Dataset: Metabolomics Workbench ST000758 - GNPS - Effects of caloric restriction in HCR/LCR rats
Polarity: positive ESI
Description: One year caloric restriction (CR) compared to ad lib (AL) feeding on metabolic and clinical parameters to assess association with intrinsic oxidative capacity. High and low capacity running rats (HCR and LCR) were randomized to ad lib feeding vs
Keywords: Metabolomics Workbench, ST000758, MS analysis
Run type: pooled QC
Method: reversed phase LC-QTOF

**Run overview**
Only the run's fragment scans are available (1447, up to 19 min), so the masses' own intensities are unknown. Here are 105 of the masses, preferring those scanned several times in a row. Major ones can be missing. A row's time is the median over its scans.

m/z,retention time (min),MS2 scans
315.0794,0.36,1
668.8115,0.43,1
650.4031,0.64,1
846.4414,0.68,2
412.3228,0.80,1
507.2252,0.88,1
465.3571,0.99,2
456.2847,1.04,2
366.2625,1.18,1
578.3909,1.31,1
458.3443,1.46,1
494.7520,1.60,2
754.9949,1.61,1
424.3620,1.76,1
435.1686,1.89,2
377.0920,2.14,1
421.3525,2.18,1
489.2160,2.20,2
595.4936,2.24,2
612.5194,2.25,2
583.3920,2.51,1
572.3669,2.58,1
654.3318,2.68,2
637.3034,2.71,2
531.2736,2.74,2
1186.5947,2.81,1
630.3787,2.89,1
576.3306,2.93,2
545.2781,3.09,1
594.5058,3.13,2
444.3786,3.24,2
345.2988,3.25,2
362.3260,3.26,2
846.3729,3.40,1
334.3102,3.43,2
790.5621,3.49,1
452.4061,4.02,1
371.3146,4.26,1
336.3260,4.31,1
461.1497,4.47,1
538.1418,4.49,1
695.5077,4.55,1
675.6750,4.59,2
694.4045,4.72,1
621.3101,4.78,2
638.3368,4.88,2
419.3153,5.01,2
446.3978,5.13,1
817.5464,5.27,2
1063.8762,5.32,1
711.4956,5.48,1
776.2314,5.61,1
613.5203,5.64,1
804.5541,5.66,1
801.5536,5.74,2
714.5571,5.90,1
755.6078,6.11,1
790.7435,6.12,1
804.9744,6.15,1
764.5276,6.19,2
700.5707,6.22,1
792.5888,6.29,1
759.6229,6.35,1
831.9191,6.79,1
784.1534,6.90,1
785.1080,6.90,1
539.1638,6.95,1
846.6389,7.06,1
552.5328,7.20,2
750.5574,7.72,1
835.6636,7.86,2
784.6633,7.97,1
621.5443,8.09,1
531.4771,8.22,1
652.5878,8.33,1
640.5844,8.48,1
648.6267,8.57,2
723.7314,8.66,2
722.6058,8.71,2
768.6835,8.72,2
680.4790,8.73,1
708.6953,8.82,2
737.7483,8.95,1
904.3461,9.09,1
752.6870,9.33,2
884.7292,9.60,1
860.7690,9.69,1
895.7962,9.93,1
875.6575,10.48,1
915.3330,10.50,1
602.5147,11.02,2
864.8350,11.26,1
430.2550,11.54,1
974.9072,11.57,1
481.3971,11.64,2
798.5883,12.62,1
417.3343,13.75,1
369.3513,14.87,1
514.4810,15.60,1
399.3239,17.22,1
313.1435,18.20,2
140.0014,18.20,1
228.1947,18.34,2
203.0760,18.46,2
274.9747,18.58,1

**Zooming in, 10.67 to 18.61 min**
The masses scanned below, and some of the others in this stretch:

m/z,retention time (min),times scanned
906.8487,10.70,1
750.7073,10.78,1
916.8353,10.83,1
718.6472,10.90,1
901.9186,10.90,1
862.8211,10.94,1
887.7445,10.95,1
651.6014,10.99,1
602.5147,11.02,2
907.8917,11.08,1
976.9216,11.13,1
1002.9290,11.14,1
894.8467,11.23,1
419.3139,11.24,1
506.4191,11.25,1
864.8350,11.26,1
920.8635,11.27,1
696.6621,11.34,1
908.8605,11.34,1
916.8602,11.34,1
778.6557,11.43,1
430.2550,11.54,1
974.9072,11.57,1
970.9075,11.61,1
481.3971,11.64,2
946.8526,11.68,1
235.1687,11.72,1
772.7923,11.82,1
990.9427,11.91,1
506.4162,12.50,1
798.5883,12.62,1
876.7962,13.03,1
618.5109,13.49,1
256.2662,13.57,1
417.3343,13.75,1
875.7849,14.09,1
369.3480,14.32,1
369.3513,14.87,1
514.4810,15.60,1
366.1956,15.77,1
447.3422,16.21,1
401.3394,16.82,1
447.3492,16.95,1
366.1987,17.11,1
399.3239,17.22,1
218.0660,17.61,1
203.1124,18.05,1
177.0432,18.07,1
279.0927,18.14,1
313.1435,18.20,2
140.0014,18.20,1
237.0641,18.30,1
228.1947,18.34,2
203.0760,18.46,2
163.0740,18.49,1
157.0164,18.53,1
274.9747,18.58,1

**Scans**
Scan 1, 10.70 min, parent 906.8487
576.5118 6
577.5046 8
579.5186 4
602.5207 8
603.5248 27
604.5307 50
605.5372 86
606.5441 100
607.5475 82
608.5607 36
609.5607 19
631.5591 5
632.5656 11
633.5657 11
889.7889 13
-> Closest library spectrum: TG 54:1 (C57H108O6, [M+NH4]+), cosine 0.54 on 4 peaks; too weak to name it.

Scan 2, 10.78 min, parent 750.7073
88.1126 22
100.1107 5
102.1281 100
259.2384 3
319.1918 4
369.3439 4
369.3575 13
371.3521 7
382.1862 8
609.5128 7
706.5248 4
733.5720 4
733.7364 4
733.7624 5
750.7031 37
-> Low-mass fragments fit 102.1281 C6H16N+, 88.1126 C5H14N+.

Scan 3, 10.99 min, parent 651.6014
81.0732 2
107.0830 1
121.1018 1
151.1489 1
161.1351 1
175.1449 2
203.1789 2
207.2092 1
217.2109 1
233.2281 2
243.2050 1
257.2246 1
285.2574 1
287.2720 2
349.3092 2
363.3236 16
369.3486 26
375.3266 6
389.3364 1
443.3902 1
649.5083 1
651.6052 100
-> Best ion formula, uncertain: C45H79O2+. This scan alone may not settle the call.

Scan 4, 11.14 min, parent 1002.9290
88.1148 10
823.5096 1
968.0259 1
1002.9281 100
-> Best ion formula, uncertain: C64H122NO6+. What was isolated is the M+2 isotope of that ion.

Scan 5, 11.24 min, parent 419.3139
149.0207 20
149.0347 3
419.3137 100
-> Best ion formula, uncertain: C26H43O4+. This scan alone may not settle the call.

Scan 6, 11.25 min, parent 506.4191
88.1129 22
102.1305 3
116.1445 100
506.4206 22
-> Candidate ion formulas, none certain: C31H56NO4+ 0.74. If C31H56NO4+: assigned ions: 116.1445 C7H18N+, 88.1129 C5H14N+.

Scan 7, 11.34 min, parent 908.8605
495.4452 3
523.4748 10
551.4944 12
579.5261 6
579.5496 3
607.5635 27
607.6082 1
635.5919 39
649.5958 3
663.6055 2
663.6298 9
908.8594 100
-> The ion is C57H114NO6+. (p = 1.00). Likely class: Glycerolipids.
Assigned peaks: 523.4748 = C33H63O4+; 607.5635 = C39H75O4+; 663.6298 = C43H83O4+; 908.8594 = precursor

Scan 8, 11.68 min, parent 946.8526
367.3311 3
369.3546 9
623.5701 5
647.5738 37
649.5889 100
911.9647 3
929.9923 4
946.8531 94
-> Best ion formula, uncertain: C63H112NO4+. (p = 0.64).
Ranked candidates for C63H108O4 [M+NH4]+: 20% CCCCCC=CCC=CCCCCCCCC(=O)OC(CC=CCCCCCCCC(=O)OC1CCC2(C)C(=CCC3C2CCC2(C)C(C(C)CCCC(C)C)CCC32)C1)CCCCCC (in silico); 80% something else
Assigned peaks: 369.3546 = C27H45+; 647.5738 = C45H75O2+; 649.5889 = C45H77O2+; 946.8531 = precursor

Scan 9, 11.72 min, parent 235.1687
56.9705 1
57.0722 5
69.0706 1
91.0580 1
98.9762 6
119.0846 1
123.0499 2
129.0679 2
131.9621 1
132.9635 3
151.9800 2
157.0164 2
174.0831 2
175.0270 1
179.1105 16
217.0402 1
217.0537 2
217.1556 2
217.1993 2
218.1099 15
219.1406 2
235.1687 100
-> Best ion formula, uncertain: C15H23O2+. The call may need more than this one scan.

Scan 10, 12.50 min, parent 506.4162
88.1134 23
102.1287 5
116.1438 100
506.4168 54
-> Low-mass fragments fit 116.1438 C7H18N+, 102.1287 C6H16N+. Candidate ion formulas, none certain: C31H56NO4+ 0.24.

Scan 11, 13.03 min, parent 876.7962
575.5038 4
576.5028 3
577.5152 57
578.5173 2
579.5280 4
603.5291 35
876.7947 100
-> Best ion formula, uncertain: C55H104NO6+. What was isolated is the M+2 isotope of that ion.

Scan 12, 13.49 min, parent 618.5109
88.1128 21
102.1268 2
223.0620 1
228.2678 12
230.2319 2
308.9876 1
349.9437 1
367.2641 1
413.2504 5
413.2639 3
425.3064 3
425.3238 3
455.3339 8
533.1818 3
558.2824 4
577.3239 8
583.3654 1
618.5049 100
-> Low-mass fragments fit 102.1268 C6H16N+, 88.1128 C5H14N+.

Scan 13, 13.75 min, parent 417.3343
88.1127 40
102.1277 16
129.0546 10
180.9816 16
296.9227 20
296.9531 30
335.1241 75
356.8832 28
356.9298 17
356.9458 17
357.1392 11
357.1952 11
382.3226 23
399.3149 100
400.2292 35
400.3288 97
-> Low-mass fragments fit 102.1277 C6H16N+, 88.1127 C5H14N+.

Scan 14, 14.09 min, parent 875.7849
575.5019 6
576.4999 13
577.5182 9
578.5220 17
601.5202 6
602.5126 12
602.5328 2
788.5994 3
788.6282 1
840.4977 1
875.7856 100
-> Best ion formula, uncertain: C55H104NO6+. What was isolated is the M+1 isotope of that ion. (p = 0.76)

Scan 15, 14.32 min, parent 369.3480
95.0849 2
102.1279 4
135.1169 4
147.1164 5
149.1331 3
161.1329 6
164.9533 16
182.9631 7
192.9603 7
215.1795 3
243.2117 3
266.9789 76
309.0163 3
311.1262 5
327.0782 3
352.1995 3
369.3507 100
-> Low-mass fragments fit 161.1329 C12H17+, 147.1164 C11H15+, 135.1169 C10H15+.

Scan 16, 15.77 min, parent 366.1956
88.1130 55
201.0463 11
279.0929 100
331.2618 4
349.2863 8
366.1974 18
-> Candidate ion formulas, none certain: C25H24N3+ 0.58. If C25H24N3+: fragments: 279.0929 C20H11N2+, 88.1130 C5H14N+.

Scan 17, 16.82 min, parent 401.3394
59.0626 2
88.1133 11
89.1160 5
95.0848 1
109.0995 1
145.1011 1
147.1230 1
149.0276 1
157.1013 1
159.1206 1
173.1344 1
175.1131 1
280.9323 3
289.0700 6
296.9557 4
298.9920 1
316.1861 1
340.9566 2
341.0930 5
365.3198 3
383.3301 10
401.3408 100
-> The ion is C27H45O2+.

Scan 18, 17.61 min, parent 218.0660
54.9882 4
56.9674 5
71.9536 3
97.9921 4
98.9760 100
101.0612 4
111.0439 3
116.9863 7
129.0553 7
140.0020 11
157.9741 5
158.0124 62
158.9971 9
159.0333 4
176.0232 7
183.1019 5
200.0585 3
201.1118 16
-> Reads as calcium adduct ion (CaC5H17NO4Na+). (p = 0.55)

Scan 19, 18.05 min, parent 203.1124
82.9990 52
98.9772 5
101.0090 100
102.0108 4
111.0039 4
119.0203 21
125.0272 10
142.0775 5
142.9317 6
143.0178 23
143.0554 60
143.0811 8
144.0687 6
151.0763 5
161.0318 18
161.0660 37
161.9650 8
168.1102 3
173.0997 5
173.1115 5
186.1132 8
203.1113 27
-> Neutral losses: C3H6 to 161.0660. Low-mass fragments fit 143.0811 C6H11N2O2+.

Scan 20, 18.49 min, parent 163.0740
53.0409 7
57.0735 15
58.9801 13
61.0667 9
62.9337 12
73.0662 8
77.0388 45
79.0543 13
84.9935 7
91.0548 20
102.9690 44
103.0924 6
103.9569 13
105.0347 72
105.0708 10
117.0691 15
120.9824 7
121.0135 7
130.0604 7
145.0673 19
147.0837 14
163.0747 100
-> Best ion formula, uncertain: C10H11O2+. (p = 0.66).
Ranked candidates for C10H10O2 [M+H]+: 18% Benzoylacetone, CC(=O)CC(=O)c1ccccc1; 82% something else
Assigned peaks: 77.0388 = C6H5+ loss of C4H6O2; 79.0543 = C6H7+ loss of C4H4O2; 91.0548 = C7H7+ loss of C3H4O2; 105.0347 = C7H5O+ loss of C3H6O; 105.0708 = C8H9+ loss of C2H2O2; 117.0691 = C9H9+ loss of CH2O2; 163.0747 = precursor

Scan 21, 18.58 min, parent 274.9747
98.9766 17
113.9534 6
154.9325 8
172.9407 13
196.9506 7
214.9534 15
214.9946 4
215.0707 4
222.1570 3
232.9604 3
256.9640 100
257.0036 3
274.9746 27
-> Likely inorganic or metal-containing ion. (p = 0.80)

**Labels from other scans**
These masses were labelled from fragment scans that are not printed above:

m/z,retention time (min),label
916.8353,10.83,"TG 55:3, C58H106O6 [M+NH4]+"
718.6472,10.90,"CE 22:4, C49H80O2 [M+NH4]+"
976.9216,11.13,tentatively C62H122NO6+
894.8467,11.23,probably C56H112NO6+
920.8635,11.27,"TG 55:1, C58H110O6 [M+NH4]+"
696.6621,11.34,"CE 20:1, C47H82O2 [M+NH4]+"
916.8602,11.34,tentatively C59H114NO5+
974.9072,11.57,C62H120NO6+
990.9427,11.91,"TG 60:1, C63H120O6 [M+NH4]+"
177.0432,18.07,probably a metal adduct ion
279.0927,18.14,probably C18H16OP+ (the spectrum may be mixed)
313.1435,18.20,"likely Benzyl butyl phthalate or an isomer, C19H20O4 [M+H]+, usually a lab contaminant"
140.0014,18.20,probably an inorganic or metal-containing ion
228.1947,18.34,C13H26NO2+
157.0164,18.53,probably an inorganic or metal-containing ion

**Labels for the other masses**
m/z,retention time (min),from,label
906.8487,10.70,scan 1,no label
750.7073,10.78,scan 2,no label
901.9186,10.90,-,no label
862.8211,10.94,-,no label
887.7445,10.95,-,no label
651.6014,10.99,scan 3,tentatively C45H79O2+
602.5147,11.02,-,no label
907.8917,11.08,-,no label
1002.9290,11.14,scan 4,perhaps an isotope peak of C64H122NO6+
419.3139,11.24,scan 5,tentatively C26H43O4+
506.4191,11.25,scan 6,no label
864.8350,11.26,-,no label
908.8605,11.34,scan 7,C57H114NO6+
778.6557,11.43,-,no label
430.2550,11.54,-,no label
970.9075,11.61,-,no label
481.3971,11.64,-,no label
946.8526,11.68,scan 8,tentatively C63H112NO4+
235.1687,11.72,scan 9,tentatively C15H23O2+
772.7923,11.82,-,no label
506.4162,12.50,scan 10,no label
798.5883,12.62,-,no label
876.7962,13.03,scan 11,perhaps an isotope peak of C55H104NO6+
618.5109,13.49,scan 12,no label
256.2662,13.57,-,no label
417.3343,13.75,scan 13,no label
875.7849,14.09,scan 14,perhaps an isotope peak of C55H104NO6+
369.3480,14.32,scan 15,no label
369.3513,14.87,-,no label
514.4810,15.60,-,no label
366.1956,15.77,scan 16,no label
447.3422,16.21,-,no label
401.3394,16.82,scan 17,probably C27H45O2+
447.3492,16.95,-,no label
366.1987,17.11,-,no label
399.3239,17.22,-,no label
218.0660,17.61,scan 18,probably a calcium adduct ion
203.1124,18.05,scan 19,no label
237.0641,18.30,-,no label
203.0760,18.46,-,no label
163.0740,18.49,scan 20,tentatively C10H11O2+
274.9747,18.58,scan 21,probably an inorganic or metal-containing ion